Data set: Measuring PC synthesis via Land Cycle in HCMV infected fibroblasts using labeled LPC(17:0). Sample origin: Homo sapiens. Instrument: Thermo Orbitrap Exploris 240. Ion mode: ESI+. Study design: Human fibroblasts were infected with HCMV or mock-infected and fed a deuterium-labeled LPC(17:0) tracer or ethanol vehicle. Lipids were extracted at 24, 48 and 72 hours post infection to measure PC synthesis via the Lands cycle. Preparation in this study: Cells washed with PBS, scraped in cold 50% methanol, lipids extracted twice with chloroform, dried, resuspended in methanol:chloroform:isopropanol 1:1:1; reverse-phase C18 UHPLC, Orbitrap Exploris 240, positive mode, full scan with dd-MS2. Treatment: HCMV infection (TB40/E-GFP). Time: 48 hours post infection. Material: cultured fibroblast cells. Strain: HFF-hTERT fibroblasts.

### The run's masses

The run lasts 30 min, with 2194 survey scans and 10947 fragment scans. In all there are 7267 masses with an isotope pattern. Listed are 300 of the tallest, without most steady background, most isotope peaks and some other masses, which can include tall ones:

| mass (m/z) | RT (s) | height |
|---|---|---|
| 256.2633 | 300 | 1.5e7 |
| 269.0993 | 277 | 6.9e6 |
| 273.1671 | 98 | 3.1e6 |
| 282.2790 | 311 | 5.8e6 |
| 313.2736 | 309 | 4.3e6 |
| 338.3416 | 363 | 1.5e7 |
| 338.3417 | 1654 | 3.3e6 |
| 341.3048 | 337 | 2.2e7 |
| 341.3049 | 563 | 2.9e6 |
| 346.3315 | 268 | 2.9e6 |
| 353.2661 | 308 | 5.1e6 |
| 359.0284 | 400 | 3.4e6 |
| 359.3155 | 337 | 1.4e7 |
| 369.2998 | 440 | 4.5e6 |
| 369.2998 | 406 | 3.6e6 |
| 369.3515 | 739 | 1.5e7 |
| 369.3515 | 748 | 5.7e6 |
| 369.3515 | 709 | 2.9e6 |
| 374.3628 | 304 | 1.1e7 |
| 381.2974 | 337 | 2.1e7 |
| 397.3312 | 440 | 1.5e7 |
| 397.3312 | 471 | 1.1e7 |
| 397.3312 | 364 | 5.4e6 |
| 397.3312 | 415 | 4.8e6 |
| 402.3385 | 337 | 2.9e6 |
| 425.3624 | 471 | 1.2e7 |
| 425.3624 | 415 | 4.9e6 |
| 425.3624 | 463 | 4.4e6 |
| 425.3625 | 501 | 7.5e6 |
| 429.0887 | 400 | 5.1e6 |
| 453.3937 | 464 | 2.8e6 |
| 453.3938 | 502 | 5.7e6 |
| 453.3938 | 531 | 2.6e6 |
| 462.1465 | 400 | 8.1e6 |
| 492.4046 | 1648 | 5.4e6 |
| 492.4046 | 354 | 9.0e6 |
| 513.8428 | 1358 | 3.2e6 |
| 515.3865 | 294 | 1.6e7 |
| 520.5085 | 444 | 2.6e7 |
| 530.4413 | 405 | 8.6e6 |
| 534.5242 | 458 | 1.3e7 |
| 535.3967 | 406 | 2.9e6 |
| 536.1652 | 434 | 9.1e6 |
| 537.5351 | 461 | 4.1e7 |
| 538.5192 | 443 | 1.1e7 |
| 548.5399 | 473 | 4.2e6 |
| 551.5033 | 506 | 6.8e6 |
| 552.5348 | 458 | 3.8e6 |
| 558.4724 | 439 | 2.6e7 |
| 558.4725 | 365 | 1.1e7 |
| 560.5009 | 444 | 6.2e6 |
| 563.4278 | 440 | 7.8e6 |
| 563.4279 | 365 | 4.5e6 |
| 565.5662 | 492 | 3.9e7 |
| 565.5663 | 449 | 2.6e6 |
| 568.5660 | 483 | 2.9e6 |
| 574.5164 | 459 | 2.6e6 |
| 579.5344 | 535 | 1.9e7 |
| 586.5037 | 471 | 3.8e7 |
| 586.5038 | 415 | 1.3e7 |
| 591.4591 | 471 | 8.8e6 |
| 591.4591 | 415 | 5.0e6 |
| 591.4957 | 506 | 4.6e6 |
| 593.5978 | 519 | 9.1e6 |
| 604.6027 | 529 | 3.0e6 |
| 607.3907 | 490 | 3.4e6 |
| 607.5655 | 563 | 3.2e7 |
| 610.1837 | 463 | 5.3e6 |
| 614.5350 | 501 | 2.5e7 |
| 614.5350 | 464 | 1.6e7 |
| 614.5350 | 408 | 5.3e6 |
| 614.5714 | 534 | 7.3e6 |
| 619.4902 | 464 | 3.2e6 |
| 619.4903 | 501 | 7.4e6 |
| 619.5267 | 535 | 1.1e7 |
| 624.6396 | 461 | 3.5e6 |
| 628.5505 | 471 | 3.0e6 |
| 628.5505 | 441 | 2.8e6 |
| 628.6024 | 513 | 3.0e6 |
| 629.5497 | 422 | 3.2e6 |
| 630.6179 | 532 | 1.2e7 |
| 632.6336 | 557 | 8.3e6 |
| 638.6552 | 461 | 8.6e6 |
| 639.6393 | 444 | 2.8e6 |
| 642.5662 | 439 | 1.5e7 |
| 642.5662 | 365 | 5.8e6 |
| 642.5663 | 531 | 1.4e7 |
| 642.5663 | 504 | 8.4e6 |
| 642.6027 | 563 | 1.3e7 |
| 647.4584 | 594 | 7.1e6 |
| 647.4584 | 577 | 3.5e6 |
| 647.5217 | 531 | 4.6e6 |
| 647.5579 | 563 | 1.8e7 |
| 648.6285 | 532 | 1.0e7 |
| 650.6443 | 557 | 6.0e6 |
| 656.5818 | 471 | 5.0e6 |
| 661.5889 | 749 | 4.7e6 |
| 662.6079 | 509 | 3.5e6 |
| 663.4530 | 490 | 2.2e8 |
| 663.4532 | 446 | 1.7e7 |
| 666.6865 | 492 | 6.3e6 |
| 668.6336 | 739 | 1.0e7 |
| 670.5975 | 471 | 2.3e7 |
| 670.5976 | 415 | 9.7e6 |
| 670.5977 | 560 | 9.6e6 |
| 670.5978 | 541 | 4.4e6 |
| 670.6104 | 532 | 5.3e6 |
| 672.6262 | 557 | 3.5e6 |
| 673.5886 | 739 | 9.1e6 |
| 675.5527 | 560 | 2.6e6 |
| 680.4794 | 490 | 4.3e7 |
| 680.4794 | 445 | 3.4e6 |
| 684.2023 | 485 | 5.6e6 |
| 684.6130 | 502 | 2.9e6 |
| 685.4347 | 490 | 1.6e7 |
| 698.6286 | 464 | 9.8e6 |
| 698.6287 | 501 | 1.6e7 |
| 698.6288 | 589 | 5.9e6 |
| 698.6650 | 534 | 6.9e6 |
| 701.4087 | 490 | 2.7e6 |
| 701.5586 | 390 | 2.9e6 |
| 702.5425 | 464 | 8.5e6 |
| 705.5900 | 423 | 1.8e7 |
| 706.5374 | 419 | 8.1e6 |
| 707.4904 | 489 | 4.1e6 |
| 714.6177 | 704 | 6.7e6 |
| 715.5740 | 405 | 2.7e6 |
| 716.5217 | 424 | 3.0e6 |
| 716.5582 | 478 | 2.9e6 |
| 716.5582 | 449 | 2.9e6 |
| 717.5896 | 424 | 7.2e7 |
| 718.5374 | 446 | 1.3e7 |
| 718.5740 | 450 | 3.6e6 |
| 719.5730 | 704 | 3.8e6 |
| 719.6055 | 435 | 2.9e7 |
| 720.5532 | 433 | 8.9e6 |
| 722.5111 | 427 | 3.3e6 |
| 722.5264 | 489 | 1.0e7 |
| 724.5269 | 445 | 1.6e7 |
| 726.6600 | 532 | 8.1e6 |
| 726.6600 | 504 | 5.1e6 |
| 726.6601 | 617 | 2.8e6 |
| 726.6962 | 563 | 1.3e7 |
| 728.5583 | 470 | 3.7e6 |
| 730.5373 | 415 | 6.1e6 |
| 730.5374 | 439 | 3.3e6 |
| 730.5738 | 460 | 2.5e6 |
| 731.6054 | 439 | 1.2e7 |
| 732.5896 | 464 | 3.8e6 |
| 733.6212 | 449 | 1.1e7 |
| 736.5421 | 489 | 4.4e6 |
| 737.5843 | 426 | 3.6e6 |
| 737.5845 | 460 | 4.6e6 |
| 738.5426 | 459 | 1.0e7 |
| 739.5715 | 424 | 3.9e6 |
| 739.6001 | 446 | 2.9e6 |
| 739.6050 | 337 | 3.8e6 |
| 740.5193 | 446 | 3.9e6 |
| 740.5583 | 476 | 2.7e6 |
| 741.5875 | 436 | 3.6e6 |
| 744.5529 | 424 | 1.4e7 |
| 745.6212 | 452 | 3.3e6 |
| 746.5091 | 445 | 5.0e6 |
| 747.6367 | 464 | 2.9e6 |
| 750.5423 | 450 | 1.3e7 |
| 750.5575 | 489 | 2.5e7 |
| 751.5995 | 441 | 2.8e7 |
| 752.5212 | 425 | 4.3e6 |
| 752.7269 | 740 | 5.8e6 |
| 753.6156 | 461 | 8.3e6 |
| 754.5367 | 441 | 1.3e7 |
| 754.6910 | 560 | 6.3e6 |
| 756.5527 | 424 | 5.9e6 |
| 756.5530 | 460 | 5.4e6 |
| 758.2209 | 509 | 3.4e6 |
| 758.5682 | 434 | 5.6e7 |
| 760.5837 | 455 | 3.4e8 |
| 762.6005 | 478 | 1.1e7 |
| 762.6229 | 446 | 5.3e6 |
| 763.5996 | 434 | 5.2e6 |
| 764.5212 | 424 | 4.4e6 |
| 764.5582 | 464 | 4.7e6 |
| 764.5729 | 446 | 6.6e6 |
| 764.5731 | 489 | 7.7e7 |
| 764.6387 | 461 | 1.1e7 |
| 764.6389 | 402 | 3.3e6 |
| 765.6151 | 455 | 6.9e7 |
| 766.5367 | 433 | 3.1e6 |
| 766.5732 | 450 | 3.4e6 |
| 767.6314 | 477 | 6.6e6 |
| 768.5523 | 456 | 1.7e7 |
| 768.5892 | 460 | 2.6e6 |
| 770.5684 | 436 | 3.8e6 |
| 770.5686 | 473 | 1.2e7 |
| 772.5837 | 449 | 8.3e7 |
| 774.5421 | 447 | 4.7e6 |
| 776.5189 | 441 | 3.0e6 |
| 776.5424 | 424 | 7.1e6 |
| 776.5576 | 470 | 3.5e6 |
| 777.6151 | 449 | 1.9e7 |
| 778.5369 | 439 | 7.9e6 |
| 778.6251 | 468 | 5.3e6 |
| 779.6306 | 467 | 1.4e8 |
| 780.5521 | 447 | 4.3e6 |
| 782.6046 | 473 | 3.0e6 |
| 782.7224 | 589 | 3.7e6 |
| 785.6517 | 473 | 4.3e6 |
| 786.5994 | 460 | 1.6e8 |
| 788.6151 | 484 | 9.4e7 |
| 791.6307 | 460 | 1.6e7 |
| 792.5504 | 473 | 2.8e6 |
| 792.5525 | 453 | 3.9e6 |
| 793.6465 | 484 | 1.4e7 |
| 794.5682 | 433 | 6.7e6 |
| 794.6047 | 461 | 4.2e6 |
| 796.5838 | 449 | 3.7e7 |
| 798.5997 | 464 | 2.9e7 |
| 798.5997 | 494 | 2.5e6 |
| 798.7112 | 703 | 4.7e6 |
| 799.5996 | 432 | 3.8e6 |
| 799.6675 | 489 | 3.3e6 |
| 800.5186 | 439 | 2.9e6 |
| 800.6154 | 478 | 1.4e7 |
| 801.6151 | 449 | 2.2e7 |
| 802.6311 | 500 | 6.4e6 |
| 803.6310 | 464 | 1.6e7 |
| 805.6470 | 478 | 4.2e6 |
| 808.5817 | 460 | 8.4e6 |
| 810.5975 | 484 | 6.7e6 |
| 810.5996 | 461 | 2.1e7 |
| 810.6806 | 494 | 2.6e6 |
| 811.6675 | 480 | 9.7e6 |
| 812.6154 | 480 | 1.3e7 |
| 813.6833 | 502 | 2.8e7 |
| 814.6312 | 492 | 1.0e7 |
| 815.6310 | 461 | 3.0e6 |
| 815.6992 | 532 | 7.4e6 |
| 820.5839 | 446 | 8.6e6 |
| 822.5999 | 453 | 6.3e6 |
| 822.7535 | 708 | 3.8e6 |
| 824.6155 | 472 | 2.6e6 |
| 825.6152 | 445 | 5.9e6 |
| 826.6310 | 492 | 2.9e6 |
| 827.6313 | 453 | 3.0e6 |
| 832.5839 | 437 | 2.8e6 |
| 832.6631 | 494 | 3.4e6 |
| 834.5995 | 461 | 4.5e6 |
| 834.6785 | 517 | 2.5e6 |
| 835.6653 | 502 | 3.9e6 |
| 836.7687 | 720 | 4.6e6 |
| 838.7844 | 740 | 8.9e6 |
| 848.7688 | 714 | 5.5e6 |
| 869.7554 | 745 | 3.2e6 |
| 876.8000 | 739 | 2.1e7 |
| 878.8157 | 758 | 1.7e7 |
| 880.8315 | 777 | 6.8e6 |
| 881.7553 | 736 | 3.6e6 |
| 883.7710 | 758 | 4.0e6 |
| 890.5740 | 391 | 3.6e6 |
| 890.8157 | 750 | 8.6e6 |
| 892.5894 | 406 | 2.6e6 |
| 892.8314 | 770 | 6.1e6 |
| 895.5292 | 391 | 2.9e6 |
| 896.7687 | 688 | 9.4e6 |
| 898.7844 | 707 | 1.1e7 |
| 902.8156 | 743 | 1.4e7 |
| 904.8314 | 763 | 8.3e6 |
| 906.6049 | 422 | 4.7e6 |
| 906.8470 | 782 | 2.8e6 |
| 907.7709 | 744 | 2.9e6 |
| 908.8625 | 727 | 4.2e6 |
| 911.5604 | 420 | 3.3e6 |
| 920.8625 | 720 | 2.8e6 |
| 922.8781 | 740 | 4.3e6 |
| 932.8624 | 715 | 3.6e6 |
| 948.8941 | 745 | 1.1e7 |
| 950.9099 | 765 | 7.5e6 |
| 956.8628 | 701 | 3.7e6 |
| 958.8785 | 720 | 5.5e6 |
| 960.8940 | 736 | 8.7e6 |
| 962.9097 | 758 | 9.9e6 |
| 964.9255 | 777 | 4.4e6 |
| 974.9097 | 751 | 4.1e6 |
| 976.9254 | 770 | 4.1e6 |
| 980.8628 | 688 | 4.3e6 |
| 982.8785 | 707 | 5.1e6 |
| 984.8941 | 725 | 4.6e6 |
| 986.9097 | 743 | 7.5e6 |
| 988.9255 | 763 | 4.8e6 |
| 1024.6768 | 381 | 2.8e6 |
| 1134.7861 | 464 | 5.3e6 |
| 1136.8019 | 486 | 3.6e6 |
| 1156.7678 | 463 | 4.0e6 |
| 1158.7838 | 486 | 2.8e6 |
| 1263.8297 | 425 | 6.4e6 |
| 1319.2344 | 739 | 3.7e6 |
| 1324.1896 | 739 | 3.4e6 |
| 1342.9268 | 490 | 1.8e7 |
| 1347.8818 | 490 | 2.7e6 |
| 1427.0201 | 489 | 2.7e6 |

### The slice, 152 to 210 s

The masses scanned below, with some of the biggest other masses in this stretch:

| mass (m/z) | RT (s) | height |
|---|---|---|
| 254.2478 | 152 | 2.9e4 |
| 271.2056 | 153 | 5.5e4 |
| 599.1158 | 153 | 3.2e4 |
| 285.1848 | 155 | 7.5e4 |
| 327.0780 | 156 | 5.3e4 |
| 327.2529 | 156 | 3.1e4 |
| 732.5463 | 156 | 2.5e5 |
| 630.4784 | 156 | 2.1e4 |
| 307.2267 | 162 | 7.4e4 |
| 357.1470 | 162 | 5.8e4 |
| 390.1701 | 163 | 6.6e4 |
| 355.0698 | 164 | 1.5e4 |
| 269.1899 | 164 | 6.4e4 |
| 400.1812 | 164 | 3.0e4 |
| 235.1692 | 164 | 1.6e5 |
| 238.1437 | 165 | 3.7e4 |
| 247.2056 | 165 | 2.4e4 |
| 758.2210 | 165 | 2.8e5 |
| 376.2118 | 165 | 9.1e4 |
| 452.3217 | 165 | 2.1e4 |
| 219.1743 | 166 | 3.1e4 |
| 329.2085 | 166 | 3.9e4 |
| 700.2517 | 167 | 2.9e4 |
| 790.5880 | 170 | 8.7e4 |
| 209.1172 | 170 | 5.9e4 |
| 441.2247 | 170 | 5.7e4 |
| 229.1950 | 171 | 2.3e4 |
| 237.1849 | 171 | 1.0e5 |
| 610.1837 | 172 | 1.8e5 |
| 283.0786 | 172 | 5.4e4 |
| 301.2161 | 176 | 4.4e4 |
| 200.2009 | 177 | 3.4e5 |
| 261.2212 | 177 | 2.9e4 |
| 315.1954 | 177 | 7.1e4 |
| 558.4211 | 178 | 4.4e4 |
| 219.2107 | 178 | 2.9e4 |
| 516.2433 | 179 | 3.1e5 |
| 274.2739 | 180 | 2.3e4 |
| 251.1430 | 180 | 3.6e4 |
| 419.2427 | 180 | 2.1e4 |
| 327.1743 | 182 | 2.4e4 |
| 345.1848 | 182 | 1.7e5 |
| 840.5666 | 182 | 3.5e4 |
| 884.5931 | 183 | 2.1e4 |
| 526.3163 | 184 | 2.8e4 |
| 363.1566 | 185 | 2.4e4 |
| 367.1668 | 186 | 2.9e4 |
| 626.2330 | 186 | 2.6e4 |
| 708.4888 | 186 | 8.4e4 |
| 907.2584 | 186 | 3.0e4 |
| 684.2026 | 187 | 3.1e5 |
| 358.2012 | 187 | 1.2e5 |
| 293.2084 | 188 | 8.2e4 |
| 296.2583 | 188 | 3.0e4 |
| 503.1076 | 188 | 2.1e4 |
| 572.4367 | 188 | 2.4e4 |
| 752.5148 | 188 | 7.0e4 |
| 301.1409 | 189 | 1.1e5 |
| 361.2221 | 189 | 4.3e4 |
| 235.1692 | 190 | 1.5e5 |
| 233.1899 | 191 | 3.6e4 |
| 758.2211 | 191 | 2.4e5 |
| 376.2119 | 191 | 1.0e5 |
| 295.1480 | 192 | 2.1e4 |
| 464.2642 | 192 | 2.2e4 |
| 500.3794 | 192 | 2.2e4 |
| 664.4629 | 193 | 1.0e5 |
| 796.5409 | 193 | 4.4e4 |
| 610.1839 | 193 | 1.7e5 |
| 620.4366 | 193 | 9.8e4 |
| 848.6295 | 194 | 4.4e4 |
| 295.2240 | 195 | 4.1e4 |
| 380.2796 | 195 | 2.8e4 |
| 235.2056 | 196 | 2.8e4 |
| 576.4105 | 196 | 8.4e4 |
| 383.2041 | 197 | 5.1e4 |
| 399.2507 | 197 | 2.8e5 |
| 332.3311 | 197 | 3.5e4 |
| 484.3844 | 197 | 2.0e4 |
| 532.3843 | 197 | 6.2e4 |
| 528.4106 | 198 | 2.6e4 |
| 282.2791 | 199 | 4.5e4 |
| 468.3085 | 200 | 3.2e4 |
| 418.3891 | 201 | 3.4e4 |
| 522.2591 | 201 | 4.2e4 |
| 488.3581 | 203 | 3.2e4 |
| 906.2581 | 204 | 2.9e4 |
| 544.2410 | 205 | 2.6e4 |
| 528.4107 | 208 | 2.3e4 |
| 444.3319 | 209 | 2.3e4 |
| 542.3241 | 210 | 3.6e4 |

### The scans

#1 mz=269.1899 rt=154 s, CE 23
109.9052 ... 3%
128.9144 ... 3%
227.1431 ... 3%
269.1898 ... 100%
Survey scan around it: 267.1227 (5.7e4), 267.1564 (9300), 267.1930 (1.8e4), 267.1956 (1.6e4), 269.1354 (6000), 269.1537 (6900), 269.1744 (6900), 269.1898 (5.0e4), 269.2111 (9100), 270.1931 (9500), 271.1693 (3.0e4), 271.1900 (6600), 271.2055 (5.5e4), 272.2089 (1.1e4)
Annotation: Ion formula probably C19H25O+. Another ion of the same compound would help confirm this.

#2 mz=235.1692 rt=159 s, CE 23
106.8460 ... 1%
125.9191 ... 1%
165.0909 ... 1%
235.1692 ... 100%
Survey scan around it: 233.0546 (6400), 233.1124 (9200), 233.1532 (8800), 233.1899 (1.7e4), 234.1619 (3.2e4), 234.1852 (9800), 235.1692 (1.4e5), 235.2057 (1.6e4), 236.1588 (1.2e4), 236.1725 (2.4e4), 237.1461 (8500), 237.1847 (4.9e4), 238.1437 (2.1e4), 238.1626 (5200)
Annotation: Ion formula probably C15H23O2+.

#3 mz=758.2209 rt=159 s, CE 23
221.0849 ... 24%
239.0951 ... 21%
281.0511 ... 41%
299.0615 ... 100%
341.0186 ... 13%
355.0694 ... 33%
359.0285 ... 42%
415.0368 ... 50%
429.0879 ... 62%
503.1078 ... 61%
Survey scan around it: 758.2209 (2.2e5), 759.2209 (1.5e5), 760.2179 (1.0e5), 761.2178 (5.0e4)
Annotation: No formula scored well. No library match.

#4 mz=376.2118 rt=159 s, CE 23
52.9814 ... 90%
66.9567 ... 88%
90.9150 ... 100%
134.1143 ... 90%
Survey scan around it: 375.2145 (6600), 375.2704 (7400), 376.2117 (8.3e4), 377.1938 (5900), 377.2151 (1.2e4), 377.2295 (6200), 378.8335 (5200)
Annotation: Ion formula probably C21H30NO5+. Another ion of the same compound would help confirm this. Some main peaks are unassigned, so the spectrum may be mixed.

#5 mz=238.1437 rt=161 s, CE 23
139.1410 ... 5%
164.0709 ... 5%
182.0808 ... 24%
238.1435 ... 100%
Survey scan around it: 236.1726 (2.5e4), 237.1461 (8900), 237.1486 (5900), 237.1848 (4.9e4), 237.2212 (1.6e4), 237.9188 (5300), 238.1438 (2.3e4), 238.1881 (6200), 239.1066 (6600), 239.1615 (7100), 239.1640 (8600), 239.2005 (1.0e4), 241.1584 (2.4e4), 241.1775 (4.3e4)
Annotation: Ion C13H20NO3+, likely [M+H]+ of C13H19NO3; structure open.
Peak formulas, by exact mass: 164.0709 = C9H10NO2+ (C4H10O lost); 182.0808 = C9H12NO3+ (C4H8 lost); 238.1435 = precursor

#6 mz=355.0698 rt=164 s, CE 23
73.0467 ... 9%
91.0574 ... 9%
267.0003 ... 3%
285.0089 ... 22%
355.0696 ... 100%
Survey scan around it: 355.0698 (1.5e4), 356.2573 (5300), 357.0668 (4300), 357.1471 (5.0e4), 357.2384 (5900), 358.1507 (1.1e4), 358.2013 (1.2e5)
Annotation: Reads as siloxane background ion.

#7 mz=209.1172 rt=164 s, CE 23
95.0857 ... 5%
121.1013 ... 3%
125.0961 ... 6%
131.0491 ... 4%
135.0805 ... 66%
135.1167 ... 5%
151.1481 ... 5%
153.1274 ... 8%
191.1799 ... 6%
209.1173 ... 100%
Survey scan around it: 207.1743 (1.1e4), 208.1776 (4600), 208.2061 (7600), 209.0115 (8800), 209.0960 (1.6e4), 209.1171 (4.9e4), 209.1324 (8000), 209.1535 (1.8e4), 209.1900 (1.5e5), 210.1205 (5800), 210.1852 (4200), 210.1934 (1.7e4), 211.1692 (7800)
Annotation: Ion formula C12H17O3+; adduct and structure open.
Peak formulas, by exact mass: 95.0857 = C7H11+; 121.1013 = C9H13+ (C3H4O3 lost); 125.0961 = C8H13O+ (C4H4O2 lost); 131.0491 = C9H7O+; 135.0805 = C9H11O+ (C3H6O2 lost); 135.1167 = C10H15+ (C2H2O3 lost); 153.1274 = C10H17O+ (C2O2 lost); 209.1173 = precursor

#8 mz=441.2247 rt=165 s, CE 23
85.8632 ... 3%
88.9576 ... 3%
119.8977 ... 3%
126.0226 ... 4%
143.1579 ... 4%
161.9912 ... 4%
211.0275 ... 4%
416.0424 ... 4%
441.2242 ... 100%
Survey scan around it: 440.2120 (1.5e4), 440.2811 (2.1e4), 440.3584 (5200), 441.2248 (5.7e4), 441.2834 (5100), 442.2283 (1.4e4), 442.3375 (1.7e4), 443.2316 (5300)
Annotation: Ion formula probably C24H34NaO6+. A better scan would help confirm this.

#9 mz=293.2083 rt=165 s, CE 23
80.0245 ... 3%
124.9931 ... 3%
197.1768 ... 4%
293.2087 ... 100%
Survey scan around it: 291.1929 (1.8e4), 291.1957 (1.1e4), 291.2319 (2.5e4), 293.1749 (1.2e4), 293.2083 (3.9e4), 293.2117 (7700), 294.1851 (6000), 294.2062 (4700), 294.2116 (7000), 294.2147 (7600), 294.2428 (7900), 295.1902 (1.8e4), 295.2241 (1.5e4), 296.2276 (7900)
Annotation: Ion formula C16H30NaO3+; adduct and structure open. Another ion of the same compound would help confirm this.

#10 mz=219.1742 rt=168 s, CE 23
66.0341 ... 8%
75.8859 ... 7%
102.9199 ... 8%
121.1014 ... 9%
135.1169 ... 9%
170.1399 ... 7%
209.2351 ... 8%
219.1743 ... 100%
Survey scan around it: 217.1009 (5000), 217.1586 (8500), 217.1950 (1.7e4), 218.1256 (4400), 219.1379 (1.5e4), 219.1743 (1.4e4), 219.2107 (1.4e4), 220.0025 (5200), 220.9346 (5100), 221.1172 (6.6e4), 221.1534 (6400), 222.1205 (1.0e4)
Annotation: Ion formula C15H23O+; adduct and structure open. The spectrum may be mixed.

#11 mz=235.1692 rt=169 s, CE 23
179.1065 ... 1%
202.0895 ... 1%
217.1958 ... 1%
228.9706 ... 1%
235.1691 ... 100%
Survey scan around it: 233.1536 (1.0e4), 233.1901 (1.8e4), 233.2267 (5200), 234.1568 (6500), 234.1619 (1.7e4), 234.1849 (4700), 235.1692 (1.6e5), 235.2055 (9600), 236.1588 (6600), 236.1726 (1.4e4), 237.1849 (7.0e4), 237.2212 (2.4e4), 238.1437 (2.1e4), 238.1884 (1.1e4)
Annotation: Ion formula probably C15H23O2+.

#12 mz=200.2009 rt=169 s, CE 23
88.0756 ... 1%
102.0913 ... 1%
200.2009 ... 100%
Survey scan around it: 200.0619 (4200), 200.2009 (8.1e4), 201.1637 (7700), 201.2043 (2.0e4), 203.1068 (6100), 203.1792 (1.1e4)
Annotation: [M+H]+ of C12H25NO; a weak lead is Dodecanamide, CCCCCCCCCCCC(N)=O or something close to it.
Peak formulas, by exact mass: 88.0756 = C4H10NO+; 102.0913 = C5H12NO+ (C7H14 lost); 200.2009 = precursor

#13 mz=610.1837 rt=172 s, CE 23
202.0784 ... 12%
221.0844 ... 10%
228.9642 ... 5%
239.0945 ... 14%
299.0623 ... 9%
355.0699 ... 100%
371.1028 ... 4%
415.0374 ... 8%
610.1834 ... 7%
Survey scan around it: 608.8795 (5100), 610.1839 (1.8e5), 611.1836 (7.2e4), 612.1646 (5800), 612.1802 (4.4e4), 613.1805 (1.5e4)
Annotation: Reads as siloxane background ion.

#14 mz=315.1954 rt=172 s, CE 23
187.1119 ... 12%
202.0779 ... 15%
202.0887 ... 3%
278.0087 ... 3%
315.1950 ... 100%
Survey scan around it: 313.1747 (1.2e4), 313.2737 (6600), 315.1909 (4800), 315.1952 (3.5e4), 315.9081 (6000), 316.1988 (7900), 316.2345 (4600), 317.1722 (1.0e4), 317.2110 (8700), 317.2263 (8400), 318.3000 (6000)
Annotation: Ion formula C20H27O3+; adduct and structure open. A better scan would help confirm this.

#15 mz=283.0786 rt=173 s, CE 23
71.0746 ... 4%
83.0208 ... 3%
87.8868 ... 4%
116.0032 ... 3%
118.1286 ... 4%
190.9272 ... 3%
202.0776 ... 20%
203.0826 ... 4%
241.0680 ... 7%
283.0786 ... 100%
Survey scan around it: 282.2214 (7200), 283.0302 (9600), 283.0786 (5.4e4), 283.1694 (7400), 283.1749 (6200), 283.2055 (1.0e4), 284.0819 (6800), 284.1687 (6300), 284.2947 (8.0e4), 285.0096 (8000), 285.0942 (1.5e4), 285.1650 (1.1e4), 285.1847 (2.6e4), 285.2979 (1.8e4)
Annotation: Neutral losses: C2H2O to 241.0680. Tentative formulas, best first: C17H15O2S+, score 0.40. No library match.

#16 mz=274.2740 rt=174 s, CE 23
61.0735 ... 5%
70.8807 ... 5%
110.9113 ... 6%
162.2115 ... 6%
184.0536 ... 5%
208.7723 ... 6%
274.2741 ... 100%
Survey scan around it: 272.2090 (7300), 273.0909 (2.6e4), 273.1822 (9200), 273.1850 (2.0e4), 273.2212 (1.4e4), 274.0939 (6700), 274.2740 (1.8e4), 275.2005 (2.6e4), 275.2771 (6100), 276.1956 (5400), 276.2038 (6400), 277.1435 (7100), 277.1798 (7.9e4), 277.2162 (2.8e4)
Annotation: Ion formula probably C16H36NO2+.

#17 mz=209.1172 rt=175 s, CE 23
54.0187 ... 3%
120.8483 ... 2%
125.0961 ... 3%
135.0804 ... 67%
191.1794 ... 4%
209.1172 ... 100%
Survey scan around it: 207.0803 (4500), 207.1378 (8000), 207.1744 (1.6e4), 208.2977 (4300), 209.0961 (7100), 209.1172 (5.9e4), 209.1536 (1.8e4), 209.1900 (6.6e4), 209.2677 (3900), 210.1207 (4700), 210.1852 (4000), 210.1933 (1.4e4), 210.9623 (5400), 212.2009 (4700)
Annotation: Ion formula C12H17O3+; adduct and structure open.
Peak formulas, by exact mass: 125.0961 = C8H13O+ (C4H4O2 lost); 135.0804 = C9H11O+ (C3H6O2 lost); 209.1172 = precursor

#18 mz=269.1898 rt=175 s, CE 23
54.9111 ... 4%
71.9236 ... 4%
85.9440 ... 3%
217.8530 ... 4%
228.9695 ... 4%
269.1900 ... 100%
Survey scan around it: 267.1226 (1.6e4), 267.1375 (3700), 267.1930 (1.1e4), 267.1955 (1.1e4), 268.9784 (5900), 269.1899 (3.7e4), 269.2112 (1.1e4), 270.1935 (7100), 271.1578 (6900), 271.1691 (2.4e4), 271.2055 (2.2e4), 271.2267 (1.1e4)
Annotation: Ion formula probably C19H25O+. Another ion of the same compound would help confirm this.

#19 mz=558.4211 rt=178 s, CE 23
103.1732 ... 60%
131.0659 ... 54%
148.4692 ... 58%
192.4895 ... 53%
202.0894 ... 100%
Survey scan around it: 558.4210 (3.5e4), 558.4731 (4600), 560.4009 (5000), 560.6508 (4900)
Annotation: Ion formula probably C27H60NO10+. A better scan would help confirm this. Some main peaks are unassigned, so the spectrum may be mixed.

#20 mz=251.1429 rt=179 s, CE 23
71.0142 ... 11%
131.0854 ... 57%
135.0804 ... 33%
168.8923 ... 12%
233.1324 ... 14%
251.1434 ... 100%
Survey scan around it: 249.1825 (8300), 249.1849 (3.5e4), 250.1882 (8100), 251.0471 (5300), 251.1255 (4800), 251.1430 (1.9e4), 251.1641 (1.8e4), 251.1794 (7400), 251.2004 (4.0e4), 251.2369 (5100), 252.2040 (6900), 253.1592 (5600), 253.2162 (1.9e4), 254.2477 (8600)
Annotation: Ion formula C18H19O+; adduct and structure open.
Peak formulas, by exact mass: 131.0854 = C10H11+; 135.0804 = C9H11O+; 233.1324 = C18H17+ (H2O lost); 251.1434 = precursor

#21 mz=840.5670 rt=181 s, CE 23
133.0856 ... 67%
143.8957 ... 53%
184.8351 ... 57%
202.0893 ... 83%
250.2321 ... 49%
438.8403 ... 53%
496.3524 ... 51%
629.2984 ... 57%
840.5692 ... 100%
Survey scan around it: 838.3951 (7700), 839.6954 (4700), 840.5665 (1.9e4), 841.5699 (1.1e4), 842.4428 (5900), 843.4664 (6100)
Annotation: Ion formula probably C42H82NO15+. A better scan would help confirm this. Some main peaks are unassigned, so the spectrum may be mixed.

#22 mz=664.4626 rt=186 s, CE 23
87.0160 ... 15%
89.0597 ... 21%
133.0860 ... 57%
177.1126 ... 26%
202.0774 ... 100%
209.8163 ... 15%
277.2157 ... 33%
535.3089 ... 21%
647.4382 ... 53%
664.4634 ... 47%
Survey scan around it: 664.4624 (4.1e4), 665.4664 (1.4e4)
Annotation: Ion C34H66NO11+, likely [M+NH4]+ of C34H62O11; structure open. Likely class: Benzene and substituted derivatives.
Possible structures for C34H62O11 [M+NH4]+ (probability): Oxtoxynol-10, CC(C)(C)CC(C)(C)c1ccc(OCCOCCOCCOCCOCCOCCOCCOCCOCCOCCO)cc1: 50%; CCCCCC(C)(C)c1ccc(OCCOCCOCCOCCOCCOCCOCCOCCOCCOCCO)cc1: 4%; none of these: 46%
Peak formulas, by exact mass: 89.0597 = C4H9O2+; 133.0860 = C6H13O3+; 177.1126 = C8H17O4+; 202.0774 = C16H10+•; 277.2157 = C18H29O2+; 647.4382 = C34H63O11+ (NH3 lost); 664.4634 = precursor

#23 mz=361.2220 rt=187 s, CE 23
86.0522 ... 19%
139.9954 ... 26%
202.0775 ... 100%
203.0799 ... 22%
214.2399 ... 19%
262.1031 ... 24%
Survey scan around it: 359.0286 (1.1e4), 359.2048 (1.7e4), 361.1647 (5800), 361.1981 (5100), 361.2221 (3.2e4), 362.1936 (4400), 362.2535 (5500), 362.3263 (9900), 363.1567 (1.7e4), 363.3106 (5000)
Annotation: Ion formula probably C18H33O7+. Another ion of the same compound would help confirm this.

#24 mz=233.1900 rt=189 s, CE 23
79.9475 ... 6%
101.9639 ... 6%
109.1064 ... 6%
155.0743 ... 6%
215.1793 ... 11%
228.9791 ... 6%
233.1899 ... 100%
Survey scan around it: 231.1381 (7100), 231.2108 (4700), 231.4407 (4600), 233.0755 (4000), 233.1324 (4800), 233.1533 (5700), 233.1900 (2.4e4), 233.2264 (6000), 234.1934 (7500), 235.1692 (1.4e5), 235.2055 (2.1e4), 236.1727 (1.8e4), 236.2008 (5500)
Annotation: Ion formula probably C16H25O+.

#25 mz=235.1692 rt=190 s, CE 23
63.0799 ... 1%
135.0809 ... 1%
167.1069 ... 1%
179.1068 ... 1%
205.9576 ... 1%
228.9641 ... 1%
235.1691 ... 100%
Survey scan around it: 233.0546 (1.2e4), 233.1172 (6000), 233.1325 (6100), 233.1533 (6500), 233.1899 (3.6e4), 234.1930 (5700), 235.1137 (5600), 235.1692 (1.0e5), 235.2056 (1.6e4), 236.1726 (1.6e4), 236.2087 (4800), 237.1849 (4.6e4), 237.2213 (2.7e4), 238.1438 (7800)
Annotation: Ion formula C15H23O2+; adduct and structure open.
Peak formulas, by exact mass: 135.0809 = C9H11O+; 167.1069 = C10H15O2+ (C5H8 lost); 179.1068 = C11H15O2+ (C4H8 lost); 235.1691 = precursor

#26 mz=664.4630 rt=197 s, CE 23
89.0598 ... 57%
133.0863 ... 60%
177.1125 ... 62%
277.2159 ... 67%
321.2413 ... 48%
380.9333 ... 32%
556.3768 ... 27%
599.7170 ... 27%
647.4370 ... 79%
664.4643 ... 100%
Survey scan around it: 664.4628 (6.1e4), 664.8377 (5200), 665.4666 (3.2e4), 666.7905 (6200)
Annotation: Tentatively Oxtoxynol-10, CC(C)(C)CC(C)(C)c1ccc(OCCOCCOCCOCCOCCOCCOCCOCCOCCOCCO)cc1 (C34H62O11, [M+NH4]+). Likely class: Benzene and substituted derivatives.
Possible structures for C34H62O11 [M+NH4]+ (probability): Oxtoxynol-10, CC(C)(C)CC(C)(C)c1ccc(OCCOCCOCCOCCOCCOCCOCCOCCOCCOCCO)cc1: 57%; CCCCCCCCc1ccc(OCCOCCOCCOCCOCCOCCOCCOCCOCCOCCO)cc1: 6%; CCCCCC(C)(C)c1ccc(OCCOCCOCCOCCOCCOCCOCCOCCOCCOCCO)cc1: 4%; CC(C)(C)c1ccc(OCCOCCOCCOCCOCCOCCOCCOCCOCCOCCO)c(C(C)(C)C)c1: 3%; none of these: 30%
Peak formulas, by exact mass: 89.0598 = C4H9O2+; 133.0863 = C6H13O3+; 177.1125 = C8H17O4+; 277.2159 = C18H29O2+; 647.4370 = C34H63O11+ (NH3 lost); 664.4643 = precursor

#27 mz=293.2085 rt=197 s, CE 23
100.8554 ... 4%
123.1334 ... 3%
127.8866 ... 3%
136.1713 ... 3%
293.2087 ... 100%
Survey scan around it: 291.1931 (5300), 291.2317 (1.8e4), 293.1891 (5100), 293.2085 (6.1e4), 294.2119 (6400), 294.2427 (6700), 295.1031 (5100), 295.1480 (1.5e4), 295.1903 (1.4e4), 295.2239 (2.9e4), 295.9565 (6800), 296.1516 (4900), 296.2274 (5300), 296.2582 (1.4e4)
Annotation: Ion formula C16H30NaO3+; adduct and structure open. Another ion of the same compound would help confirm this.

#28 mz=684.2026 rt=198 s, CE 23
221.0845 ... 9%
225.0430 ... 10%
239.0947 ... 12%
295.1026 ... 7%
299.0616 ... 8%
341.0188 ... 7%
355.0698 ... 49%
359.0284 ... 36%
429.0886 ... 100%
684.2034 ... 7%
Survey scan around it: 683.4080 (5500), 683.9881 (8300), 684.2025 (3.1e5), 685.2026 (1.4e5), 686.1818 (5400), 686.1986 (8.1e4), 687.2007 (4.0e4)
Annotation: Reads as siloxane background ion.

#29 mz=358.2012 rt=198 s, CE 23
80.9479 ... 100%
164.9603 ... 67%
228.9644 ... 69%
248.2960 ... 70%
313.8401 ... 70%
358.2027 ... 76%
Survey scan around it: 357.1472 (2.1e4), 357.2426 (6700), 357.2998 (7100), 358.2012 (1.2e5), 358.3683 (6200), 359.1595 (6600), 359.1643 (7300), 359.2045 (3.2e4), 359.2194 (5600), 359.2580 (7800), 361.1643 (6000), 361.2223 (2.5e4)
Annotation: Ion formula probably C21H28NO4+. A better scan would help confirm this.

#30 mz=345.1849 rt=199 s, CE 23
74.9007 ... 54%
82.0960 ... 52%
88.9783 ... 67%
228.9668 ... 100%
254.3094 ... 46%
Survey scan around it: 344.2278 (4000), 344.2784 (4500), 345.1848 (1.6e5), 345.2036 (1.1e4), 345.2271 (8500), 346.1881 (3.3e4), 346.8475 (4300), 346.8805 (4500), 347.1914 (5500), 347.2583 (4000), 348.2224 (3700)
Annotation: Ion formula probably C24H25O2+. A better scan would help confirm this.

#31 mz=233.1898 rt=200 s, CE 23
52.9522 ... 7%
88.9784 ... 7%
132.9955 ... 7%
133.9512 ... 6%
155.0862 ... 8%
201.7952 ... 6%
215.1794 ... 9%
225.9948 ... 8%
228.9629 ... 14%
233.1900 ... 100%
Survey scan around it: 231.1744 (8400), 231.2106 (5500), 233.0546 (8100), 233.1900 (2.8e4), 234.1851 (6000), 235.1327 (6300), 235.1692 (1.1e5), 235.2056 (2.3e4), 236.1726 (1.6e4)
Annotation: Ion formula probably C16H25O+. A better scan would help confirm this.

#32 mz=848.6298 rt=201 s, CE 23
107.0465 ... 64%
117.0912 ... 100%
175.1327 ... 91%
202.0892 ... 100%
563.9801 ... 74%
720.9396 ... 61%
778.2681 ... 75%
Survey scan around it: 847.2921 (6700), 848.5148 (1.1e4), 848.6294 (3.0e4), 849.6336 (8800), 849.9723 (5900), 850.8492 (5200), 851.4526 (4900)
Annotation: Ion formula C42H90NO15+; adduct and structure open. A better scan would help confirm this. Some main peaks are unassigned, so the spectrum may be mixed.

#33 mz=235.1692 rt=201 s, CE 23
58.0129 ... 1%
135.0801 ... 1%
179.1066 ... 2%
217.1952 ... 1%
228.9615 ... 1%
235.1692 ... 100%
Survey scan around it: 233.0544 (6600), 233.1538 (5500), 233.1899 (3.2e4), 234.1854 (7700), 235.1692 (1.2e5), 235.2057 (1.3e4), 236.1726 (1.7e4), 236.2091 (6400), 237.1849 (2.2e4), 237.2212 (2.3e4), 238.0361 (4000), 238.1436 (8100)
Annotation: Ion formula C15H23O2+; adduct and structure open.

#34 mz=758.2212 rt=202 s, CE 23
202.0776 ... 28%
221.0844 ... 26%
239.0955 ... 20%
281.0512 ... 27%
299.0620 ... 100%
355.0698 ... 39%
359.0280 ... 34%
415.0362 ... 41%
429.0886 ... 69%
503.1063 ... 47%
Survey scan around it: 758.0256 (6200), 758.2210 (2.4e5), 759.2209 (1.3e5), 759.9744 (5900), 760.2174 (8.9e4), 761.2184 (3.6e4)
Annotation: No formula scored well. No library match.

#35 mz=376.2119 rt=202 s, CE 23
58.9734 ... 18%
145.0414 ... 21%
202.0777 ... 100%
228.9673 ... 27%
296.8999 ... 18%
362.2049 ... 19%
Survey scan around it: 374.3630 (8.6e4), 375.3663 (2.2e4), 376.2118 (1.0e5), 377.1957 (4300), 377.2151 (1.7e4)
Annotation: Ion formula probably C21H30NO5+. Another ion of the same compound would help confirm this. Some main peaks are unassigned, so the spectrum may be mixed.

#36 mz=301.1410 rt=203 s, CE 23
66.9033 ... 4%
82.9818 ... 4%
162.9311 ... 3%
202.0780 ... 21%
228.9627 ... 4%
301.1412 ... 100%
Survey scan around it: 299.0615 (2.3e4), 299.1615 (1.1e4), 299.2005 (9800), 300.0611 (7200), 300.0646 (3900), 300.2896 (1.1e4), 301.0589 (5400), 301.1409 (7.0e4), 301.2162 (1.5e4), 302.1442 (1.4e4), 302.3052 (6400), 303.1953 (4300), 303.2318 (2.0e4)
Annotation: Ion formula probably C16H22NaO4+. A better scan would help confirm this.

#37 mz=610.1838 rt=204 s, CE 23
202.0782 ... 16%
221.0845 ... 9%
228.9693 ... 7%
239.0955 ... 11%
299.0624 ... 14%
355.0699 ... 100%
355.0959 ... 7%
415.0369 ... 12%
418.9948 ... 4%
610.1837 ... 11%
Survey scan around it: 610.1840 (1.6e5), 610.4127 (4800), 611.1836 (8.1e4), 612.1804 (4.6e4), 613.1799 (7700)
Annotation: Reads as siloxane background ion.

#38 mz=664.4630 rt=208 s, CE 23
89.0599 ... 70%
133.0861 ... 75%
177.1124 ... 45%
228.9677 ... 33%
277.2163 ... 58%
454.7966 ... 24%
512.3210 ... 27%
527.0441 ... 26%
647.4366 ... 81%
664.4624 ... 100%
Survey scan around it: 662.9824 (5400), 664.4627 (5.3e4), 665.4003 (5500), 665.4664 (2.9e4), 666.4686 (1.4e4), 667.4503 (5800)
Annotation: Ion formula probably C34H66NO11+.
Peak formulas, by exact mass: 89.0599 = C4H9O2+; 133.0861 = C6H13O3+; 177.1124 = C8H17O4+; 277.2163 = C18H29O2+; 647.4366 = C34H63O11+ (NH3 lost); 664.4624 = precursor

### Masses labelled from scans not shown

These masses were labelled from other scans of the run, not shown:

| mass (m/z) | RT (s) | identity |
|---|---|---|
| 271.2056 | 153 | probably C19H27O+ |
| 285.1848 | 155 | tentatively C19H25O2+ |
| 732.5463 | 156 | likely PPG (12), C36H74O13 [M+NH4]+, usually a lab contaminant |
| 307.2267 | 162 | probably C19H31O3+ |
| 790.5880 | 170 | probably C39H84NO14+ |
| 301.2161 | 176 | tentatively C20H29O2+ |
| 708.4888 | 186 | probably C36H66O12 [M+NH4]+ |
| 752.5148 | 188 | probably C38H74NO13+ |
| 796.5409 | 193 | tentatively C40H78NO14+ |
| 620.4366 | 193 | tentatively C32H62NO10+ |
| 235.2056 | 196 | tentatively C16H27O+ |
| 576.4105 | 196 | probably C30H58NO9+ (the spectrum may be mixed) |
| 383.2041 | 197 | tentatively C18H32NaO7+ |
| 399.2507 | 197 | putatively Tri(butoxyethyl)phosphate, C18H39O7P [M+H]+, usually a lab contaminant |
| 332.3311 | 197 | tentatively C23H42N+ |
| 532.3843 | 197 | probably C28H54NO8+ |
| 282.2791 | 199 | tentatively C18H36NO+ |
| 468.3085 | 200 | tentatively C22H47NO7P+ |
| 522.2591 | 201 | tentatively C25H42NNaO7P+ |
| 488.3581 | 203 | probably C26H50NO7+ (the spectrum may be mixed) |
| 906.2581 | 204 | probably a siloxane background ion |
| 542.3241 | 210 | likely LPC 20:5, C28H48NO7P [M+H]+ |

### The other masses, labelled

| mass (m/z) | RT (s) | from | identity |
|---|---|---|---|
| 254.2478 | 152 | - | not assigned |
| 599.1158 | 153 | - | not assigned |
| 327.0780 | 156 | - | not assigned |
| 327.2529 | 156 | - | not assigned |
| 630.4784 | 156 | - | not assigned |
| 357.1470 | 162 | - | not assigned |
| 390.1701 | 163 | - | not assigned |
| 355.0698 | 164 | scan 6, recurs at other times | probably a siloxane background ion (perhaps background, or a peak's tail) |
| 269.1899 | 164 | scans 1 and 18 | tentatively C19H25O+ |
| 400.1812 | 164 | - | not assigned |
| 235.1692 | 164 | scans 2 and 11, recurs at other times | tentatively C15H23O2+ (perhaps background, or a peak's tail) |
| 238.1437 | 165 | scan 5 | probably C13H19NO3 [M+H]+ |
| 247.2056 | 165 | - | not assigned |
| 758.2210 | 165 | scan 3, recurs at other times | not assigned (perhaps background, or a peak's tail) |
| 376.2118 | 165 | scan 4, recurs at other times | tentatively C21H30NO5+ (the spectrum may be mixed) (perhaps background, or a peak's tail) |
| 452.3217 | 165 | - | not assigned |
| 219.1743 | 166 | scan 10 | probably C15H23O+ (the spectrum may be mixed) |
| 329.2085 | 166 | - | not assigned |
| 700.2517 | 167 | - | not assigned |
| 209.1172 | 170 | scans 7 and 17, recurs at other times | C12H17O3+ (perhaps background, or a peak's tail) |
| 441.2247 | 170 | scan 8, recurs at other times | tentatively C24H34NaO6+ (perhaps background, or a peak's tail) |
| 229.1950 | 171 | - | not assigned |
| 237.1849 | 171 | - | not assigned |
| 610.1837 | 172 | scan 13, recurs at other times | probably a siloxane background ion (perhaps background, or a peak's tail) |
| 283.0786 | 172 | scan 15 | not assigned |
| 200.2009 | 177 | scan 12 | tentatively Dodecanamide or an isomer, C12H25NO [M+H]+, usually a lab contaminant |
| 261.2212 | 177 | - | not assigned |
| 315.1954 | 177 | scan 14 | probably C20H27O3+ |
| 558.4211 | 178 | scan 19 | tentatively C27H60NO10+ (the spectrum may be mixed) |
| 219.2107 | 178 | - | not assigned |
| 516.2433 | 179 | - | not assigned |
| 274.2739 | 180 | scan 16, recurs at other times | tentatively C16H36NO2+ (perhaps background, or a peak's tail) |
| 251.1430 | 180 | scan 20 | C18H19O+ |
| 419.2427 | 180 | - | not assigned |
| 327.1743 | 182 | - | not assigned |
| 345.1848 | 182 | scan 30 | tentatively C24H25O2+ |
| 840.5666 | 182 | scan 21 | tentatively C42H82NO15+ (the spectrum may be mixed) |
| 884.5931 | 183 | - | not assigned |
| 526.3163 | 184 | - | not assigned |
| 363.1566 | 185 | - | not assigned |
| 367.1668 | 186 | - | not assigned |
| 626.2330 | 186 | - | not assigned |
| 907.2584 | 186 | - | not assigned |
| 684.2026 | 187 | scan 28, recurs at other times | probably a siloxane background ion (perhaps background, or a peak's tail) |
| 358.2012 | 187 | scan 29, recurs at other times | tentatively C21H28NO4+ (perhaps background, or a peak's tail) |
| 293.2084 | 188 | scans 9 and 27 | probably C16H30NaO3+ |
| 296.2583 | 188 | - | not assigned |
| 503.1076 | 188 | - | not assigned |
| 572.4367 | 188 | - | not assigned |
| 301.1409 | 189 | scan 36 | tentatively C16H22NaO4+ |
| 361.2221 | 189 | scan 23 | tentatively C18H33O7+ |
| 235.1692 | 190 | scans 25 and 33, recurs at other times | C15H23O2+ (perhaps background, or a peak's tail) |
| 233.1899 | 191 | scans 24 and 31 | tentatively C16H25O+ |
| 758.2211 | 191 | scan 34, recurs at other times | not assigned (perhaps background, or a peak's tail) |
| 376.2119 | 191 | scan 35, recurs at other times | tentatively C21H30NO5+ (the spectrum may be mixed) (perhaps background, or a peak's tail) |
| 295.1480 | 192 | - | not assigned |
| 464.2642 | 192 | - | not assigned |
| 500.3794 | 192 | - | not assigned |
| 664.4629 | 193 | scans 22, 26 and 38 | tentatively Oxtoxynol-10, C34H62O11 [M+NH4]+, usually a lab contaminant |
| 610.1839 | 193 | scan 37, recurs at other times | probably a siloxane background ion (perhaps background, or a peak's tail) |
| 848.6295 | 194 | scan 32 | probably C42H90NO15+ (the spectrum may be mixed) |
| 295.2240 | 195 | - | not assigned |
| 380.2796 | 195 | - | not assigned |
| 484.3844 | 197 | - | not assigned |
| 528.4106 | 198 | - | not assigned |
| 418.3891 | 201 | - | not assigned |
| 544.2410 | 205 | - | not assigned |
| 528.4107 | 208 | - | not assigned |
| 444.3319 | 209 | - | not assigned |